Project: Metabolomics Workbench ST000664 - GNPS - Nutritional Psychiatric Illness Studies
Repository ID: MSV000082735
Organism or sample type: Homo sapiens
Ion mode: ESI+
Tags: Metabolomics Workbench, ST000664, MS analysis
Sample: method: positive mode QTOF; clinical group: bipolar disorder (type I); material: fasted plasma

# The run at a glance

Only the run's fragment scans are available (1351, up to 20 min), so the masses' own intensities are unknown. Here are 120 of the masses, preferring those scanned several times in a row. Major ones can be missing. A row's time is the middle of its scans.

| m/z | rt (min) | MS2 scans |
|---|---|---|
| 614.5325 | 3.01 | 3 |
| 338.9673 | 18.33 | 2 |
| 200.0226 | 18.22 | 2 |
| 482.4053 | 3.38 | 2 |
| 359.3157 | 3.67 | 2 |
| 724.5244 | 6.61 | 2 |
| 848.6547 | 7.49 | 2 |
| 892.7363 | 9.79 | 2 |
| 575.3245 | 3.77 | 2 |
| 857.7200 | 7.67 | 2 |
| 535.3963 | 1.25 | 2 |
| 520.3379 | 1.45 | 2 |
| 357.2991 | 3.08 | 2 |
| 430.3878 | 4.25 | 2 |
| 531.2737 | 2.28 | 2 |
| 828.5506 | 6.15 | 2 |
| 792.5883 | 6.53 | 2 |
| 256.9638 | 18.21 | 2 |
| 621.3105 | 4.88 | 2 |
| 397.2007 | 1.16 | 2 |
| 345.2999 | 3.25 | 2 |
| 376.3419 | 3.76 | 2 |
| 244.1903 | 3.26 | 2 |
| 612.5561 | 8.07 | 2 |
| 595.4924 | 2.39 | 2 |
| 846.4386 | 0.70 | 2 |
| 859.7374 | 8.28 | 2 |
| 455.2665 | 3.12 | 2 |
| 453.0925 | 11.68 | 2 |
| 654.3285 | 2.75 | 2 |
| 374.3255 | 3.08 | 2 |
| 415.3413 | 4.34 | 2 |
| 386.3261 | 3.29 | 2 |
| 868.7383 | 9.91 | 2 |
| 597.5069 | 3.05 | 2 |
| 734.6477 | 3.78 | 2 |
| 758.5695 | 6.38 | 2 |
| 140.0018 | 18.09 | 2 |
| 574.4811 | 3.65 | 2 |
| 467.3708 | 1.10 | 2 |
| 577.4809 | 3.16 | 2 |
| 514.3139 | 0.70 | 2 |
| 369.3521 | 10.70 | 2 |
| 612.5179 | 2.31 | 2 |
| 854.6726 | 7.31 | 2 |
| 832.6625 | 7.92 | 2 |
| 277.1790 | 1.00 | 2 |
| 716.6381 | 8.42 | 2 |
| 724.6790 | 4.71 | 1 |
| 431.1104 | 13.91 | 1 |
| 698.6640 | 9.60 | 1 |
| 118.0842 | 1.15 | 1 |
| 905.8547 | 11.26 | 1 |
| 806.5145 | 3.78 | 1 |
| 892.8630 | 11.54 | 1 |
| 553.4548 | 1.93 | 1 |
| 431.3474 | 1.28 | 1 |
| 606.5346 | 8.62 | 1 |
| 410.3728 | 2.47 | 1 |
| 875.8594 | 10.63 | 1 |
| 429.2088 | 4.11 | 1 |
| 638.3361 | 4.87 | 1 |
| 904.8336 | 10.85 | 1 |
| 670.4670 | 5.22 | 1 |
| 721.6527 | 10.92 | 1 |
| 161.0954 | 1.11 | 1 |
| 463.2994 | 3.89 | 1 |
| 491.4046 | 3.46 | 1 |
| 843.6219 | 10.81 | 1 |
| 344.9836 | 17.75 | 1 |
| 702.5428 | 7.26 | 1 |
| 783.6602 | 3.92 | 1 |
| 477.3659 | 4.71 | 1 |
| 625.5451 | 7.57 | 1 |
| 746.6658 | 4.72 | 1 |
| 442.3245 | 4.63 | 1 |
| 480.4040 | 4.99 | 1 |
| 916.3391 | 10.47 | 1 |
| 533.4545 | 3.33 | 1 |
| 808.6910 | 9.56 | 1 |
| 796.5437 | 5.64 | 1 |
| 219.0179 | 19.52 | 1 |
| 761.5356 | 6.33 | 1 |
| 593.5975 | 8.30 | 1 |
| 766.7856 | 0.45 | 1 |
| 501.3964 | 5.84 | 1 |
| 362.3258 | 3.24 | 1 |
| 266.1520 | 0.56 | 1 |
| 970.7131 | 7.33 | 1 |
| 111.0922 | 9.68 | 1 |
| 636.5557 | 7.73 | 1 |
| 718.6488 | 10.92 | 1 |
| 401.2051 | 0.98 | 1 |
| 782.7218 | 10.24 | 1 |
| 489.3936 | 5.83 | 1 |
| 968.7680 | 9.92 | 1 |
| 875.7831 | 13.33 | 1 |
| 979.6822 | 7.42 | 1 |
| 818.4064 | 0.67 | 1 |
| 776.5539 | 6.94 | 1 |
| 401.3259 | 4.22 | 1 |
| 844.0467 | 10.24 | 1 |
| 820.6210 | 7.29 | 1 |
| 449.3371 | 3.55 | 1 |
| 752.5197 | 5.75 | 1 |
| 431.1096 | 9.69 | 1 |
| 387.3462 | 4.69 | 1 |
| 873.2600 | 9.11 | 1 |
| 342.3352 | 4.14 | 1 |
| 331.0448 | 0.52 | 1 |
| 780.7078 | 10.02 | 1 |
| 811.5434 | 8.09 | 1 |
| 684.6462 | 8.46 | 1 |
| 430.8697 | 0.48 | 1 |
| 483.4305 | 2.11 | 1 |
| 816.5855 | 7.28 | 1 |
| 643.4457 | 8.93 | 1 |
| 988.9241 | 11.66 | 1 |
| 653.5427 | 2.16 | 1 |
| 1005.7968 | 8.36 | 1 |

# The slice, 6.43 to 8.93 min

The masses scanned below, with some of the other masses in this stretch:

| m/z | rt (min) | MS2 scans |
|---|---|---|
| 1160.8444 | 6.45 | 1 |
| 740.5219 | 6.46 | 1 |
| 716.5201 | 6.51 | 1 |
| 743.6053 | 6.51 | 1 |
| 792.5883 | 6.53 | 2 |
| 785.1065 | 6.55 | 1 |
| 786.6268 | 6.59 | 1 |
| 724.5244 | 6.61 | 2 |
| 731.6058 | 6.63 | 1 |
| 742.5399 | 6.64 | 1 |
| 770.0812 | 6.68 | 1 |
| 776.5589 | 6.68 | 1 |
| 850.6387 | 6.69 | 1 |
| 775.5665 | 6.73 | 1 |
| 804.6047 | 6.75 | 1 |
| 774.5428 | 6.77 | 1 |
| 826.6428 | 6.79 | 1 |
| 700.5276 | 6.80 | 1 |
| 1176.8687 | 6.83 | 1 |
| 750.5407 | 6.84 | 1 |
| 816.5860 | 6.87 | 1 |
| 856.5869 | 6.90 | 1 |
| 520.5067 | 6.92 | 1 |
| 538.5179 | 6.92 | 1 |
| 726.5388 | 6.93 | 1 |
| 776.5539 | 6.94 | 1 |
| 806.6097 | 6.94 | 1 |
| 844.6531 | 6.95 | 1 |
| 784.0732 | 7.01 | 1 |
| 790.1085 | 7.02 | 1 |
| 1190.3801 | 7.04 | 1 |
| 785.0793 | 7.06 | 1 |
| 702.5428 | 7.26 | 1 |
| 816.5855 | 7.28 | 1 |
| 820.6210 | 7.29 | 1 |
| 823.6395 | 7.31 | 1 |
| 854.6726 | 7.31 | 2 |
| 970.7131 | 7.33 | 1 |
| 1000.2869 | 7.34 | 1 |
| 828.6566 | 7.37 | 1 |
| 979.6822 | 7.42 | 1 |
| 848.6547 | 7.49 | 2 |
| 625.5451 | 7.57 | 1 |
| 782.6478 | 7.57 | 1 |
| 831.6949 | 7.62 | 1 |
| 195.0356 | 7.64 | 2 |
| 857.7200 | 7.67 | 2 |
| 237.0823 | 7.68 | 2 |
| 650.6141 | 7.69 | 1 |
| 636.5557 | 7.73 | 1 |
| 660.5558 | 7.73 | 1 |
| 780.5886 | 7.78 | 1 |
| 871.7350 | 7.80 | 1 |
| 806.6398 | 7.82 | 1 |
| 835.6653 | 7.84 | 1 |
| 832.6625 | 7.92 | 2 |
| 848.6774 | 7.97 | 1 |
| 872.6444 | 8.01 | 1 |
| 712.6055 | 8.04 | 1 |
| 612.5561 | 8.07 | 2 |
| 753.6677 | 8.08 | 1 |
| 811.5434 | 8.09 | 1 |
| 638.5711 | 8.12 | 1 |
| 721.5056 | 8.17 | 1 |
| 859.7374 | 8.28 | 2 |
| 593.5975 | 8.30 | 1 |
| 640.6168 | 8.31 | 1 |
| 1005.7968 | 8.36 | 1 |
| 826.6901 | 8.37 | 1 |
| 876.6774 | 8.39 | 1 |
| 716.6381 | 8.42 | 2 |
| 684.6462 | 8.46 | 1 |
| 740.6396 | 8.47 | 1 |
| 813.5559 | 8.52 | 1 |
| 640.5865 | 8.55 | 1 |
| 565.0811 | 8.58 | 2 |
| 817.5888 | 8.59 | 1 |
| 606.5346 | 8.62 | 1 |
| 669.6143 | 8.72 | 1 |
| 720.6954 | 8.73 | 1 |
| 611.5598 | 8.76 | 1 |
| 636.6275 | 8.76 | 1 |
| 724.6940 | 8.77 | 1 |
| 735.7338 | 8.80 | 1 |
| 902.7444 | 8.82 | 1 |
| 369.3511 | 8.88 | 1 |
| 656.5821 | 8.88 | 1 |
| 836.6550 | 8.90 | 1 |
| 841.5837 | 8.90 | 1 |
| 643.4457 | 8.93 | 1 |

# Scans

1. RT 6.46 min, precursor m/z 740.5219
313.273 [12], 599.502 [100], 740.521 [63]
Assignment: The ion is C41H75NO8P+. Likely class: Glycerophospholipids.
Peaks: 313.273 = C19H37O3+; 599.502 = C39H67O4+; 740.521 = C41H75NO8P+ (precursor)

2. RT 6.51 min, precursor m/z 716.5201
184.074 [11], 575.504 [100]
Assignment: The ion is C39H75NO8P+. Likely class: Glycerophospholipids.
Peaks: 184.074 = C5H15NO4P+; 575.504 = C37H67O4+

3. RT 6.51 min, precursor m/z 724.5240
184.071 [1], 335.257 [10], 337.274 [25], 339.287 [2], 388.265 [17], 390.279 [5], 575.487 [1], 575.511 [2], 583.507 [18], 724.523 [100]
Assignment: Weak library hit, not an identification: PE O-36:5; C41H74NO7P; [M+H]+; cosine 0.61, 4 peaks. Formula: undetermined. Precursor loses C2H8NO4P to 583.507.

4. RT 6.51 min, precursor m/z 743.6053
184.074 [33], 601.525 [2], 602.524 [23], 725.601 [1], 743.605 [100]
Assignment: Level 3: SM 37:2;O2 | C42H83N2O6P | [M+H]+.
Peaks: 184.074 = C5H15NO4P+; 743.605 = C42H84N2O6P+ (precursor)

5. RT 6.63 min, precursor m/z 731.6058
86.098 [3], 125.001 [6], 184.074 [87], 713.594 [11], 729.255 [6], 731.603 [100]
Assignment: [M+H]+ of SM 36:1;O2, C41H83N2O6P (rule-based lipid annotation).
Peaks: 125.001 = C2H6O4P+; 184.074 = C5H15NO4P+; 713.594 = C41H82N2O5P+ loss of H2O; 731.603 = C41H84N2O6P+ (precursor)

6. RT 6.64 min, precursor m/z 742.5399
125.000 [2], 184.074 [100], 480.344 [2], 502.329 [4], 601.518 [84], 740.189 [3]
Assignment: The ion is C41H77NO8P+. Likely class: Glycerophospholipids.
Peaks: 184.074 = C5H15NO4P+; 502.329 = C26H49NO6P+; 601.518 = C39H69O4+

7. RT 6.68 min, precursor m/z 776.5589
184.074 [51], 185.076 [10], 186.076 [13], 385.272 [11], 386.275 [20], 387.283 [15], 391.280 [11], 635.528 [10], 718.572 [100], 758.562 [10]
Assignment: Best ion formula, uncertain: C45H79NO7P+.

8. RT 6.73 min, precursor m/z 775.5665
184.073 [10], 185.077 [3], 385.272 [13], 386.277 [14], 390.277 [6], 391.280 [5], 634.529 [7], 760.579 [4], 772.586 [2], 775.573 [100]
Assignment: Tentatively the lipid PC 34:2;O (C42H80NO9P, [M+H]+). The selected precursor is its M+1 isotope peak.

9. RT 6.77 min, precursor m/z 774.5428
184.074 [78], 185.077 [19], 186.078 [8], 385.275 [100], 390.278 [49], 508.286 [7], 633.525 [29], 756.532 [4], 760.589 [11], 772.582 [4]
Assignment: The ion is C45H77NO7P+. Likely class: Glycerophospholipids.
Peaks: 184.074 = C5H15NO4P+; 508.286 = C27H43NO6P+; 633.525 = C43H69O3+; 756.532 = C45H75NO6P+ loss of H2O

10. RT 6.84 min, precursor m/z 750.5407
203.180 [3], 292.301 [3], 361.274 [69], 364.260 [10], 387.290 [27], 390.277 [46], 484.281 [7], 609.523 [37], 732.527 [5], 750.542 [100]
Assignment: Ion C43H77NO7P+, likely [M+H]+ of C43H76NO7P; structure open. Likely class: Glycerophospholipids.
Peaks: 203.180 = C15H23+; 292.301 = C20H38N+; 361.274 = C23H37O3+; 364.260 = C18H39NO4P+; 387.290 = C25H39O3+; 390.277 = C20H41NO4P+; 484.281 = C25H43NO6P+; 750.542 = C43H77NO7P+ (precursor)

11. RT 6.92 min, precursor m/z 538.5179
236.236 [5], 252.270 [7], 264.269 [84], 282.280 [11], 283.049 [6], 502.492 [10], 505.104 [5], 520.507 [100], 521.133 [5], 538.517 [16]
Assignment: ceramide; Cer 18:1;O2/16:0; C34H67NO3; [M+H]+.
Peaks: 252.270 = C17H34N+; 264.269 = C18H34N+; 282.280 = C18H36NO+; 520.507 = C34H66NO2+ loss of H2O; 538.517 = C34H68NO3+ (precursor)

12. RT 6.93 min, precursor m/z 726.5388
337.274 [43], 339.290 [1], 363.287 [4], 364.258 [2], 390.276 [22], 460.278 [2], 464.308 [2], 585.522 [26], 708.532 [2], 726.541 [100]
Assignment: [M+H]+ of PE O-36:4, C41H76NO7P.
Peaks: 337.274 = C21H37O3+; 390.276 = C20H41NO4P+; 585.522 = C39H69O3+; 708.532 = C41H75NO6P+ loss of H2O; 726.541 = C41H77NO7P+ (precursor)

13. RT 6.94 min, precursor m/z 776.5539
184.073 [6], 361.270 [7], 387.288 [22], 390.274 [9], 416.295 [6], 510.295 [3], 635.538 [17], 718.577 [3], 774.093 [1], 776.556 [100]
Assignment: The ion is C45H79NO7P+.

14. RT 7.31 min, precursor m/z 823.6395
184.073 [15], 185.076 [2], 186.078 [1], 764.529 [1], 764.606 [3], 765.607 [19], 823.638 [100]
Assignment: Tentatively the lipid PC O-40:5 (C48H88NO7P, [M+H]+). The selected precursor is its M+1 isotope peak.

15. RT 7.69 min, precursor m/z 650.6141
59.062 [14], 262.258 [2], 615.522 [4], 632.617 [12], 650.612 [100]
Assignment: Reads as inorganic or metal-containing ion. This scan alone may not settle the call.

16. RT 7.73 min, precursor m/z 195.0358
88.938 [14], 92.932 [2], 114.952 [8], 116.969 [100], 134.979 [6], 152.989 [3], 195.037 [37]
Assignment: Reads as inorganic or metal-containing ion.

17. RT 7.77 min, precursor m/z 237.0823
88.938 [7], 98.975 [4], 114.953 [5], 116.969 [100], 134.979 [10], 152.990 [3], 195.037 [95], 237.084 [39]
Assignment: Reads as inorganic or metal-containing ion.

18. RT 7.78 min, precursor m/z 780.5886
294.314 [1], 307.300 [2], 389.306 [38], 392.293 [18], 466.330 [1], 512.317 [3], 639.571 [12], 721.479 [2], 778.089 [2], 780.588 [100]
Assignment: Tentatively the lipid PE O-40:5 (C45H82NO7P, [M+H]+).
Peaks: 389.306 = C25H41O3+; 392.293 = C20H43NO4P+; 512.317 = C27H47NO6P+; 639.571 = C43H75O3+; 780.588 = C45H83NO7P+ (precursor)

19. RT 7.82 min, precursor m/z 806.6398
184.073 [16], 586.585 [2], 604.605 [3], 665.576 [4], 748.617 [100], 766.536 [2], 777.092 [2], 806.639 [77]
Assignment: Best ion formula, uncertain: C48H89NO6P+. Another ion of the same compound would help confirm this.
Peaks: 184.073 = C5H15NO4P+; 748.617 = C46H85O5P+•; 806.639 = C48H89NO6P+ (precursor)

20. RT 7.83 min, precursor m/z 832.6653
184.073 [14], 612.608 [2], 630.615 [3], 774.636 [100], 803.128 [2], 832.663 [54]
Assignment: Likely the lipid HexCer 42:2;O2 (C48H91NO8, [M+Na]+). Another ion of the same compound would help confirm this.

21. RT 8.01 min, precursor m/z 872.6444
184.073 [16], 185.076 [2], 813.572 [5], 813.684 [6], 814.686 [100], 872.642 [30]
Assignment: Best ion formula, uncertain: C50H92NNaO7P+. Much of the strong signal is not assigned to this ion.

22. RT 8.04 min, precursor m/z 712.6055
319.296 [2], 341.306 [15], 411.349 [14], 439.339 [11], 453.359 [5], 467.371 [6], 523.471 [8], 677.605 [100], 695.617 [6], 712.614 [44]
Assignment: Best ion formula, uncertain: C42H82NO7+. This scan alone may not settle the call. Much of the strong signal is not assigned to this ion.

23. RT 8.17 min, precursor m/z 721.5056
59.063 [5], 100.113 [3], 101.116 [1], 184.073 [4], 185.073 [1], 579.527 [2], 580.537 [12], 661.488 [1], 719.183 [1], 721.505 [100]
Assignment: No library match. Formula: undetermined. Precursor loses C2H4O2 to 661.488. Fragments with one fitting formula: 100.113 C6H14N+.

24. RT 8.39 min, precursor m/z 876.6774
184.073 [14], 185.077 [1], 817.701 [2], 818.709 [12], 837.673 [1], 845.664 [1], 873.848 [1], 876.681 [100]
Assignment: Best ion formula, uncertain: C52H93NO7P+. The selected precursor is its M+2 isotope peak.

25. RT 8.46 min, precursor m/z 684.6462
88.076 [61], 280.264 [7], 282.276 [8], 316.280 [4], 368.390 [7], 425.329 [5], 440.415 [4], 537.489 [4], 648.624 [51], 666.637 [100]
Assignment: Best ion formula, uncertain: C42H86NO5+. This scan alone may not settle the call.
Peaks: 88.076 = C4H10NO+; 280.264 = C18H34NO+; 368.390 = C24H50NO+; 666.637 = C42H84NO4+ loss of H2O

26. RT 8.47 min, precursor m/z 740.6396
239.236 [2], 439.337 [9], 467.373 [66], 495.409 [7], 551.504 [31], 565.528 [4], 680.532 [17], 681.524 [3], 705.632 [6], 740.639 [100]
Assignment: Best ion formula, uncertain: C44H86NO7+.
Peaks: 467.373 = C28H51O5+; 551.504 = C35H67O4+; 740.639 = C44H86NO7+ (precursor)

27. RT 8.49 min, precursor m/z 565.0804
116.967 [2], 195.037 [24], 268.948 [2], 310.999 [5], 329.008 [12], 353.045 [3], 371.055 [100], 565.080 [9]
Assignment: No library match. Ranked ion formulas (unconfirmed): C27H22N2O8PS+, score 0.09.

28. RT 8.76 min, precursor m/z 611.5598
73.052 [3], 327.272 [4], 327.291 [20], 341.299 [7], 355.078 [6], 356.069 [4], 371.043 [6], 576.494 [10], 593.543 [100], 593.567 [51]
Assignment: Best ion formula, uncertain: C38H75O5+. This scan alone may not settle the call.

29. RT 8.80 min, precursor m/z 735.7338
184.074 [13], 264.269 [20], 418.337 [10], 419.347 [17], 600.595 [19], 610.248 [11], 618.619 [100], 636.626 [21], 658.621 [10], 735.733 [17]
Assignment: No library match. Ranked ion formulas (unconfirmed): C47H95N2O3+, score 0.16.

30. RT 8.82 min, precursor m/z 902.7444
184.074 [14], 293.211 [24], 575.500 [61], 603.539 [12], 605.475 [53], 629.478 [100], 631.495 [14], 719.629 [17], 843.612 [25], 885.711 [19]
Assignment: Best ion formula, uncertain: C55H100NO8+.
Peaks: 293.211 = C18H29O3+; 603.539 = C39H71O4+; 605.475 = C37H65O6+; 629.478 = C39H65O6+; 631.495 = C39H67O6+

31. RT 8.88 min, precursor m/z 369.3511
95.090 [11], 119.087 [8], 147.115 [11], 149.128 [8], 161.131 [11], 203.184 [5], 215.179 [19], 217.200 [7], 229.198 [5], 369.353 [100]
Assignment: The ion is C27H45+.

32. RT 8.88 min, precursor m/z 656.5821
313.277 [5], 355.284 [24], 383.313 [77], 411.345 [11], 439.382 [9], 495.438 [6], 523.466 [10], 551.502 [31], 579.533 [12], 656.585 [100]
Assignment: The ion is C39H78NO6+. This scan alone may not settle the call.

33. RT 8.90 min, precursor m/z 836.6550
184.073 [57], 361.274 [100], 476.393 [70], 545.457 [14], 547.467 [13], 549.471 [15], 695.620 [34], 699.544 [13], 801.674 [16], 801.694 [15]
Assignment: The ion is C49H91NO7P+. Likely class: Glycerophospholipids. This scan alone may not settle the call.
Peaks: 184.073 = C5H15NO4P+; 361.274 = C23H37O3+; 545.457 = C35H61O4+

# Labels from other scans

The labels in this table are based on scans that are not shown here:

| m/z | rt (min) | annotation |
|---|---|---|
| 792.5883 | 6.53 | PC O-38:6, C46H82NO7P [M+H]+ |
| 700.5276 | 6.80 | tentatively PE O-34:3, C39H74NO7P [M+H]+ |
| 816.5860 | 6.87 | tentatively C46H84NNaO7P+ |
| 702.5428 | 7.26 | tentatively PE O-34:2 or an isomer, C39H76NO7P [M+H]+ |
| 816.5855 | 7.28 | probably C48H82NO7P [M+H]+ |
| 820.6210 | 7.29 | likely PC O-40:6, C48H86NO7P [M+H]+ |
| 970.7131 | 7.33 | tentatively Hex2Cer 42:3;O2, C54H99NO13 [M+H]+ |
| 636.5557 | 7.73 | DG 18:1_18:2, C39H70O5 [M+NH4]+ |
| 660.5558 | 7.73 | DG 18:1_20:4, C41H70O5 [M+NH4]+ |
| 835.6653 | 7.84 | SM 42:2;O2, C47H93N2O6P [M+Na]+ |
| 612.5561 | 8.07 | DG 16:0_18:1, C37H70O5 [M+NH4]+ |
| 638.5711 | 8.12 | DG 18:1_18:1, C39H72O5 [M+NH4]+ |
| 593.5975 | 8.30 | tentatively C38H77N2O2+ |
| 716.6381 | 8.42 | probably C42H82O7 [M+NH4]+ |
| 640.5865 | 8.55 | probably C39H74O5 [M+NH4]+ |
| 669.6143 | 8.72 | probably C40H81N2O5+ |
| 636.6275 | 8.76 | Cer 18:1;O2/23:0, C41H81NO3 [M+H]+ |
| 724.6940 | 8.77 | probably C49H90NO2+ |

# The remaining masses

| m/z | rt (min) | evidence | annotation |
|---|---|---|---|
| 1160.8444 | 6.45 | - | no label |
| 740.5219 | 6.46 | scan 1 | C41H75NO8P+ |
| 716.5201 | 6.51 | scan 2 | C39H75NO8P+ |
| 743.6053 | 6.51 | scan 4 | SM 37:2;O2, C42H83N2O6P [M+H]+ |
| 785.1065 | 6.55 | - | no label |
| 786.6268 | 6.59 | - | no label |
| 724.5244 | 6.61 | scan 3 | no label |
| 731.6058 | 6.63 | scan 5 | SM 36:1;O2, C41H83N2O6P [M+H]+ |
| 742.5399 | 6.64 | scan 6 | C41H77NO8P+ |
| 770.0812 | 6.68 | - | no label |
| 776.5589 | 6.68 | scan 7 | tentatively C45H79NO7P+ |
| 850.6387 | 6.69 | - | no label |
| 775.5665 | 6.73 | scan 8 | perhaps an isotope peak of C42H81NO9P+ |
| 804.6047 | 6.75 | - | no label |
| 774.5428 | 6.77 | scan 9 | C45H77NO7P+ |
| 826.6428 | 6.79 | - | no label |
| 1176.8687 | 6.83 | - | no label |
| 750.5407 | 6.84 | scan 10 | probably C43H76NO7P [M+H]+ |
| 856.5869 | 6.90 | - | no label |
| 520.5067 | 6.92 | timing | probably [M+H-H2O]+ of the molecule that gives 538.5179 (Cer 18:1;O2/16:0) |
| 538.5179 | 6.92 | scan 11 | Cer 18:1;O2/16:0, C34H67NO3 [M+H]+ |
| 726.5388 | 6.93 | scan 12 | PE O-36:4, C41H76NO7P [M+H]+ |
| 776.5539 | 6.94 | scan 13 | probably C45H79NO7P+ |
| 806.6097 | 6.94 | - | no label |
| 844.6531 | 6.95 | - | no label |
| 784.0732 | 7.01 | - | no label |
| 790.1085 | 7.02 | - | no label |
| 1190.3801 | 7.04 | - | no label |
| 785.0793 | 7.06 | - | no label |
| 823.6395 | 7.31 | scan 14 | perhaps an isotope peak of C48H89NO7P+ |
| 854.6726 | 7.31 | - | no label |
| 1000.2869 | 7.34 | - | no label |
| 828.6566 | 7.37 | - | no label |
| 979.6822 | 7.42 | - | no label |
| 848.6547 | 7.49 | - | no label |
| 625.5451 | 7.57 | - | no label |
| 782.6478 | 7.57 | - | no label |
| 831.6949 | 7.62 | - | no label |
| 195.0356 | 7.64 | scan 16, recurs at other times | probably an inorganic or metal-containing ion (perhaps background, or a peak's tail) |
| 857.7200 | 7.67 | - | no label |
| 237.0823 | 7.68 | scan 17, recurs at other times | probably an inorganic or metal-containing ion (perhaps background, or a peak's tail) |
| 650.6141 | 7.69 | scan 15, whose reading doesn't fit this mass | no label |
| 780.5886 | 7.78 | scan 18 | tentatively PE O-40:5, C45H82NO7P [M+H]+ |
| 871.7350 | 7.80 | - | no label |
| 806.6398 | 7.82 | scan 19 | tentatively C48H89NO6P+ |
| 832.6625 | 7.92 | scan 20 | likely HexCer 42:2;O2, C48H91NO8 [M+Na]+ |
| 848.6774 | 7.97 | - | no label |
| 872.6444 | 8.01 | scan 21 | tentatively C50H92NNaO7P+ (the spectrum may be mixed) |
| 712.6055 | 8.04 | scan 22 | tentatively C42H82NO7+ (the spectrum may be mixed) |
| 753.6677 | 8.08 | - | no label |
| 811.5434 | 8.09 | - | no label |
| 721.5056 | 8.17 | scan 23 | no label |
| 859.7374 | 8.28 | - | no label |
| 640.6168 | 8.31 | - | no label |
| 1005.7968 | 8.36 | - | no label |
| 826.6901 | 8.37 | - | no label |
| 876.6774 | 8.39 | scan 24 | perhaps an isotope peak of C52H93NO7P+ |
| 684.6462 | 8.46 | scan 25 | tentatively C42H86NO5+ |
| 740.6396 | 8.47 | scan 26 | tentatively C44H86NO7+ |
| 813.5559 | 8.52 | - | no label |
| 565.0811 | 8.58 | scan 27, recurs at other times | no label (perhaps background, or a peak's tail) |
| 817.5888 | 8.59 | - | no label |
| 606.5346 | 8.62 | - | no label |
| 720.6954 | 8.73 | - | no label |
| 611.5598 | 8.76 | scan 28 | tentatively C38H75O5+ |
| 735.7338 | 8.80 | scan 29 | no label |
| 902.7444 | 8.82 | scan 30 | tentatively C55H100NO8+ |
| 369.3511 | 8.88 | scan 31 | probably C27H45+ |
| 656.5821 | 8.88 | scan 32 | probably C39H78NO6+ |
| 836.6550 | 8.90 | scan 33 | probably C49H91NO7P+ |
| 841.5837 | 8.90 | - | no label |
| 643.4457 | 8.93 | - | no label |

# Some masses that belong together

- At 6.92 min, 2 masses probably come from one molecule, Cer 18:1;O2/16:0 (C34H67NO3): 538.5179 [M+H]+ and 520.5067 [M+H-H2O]+.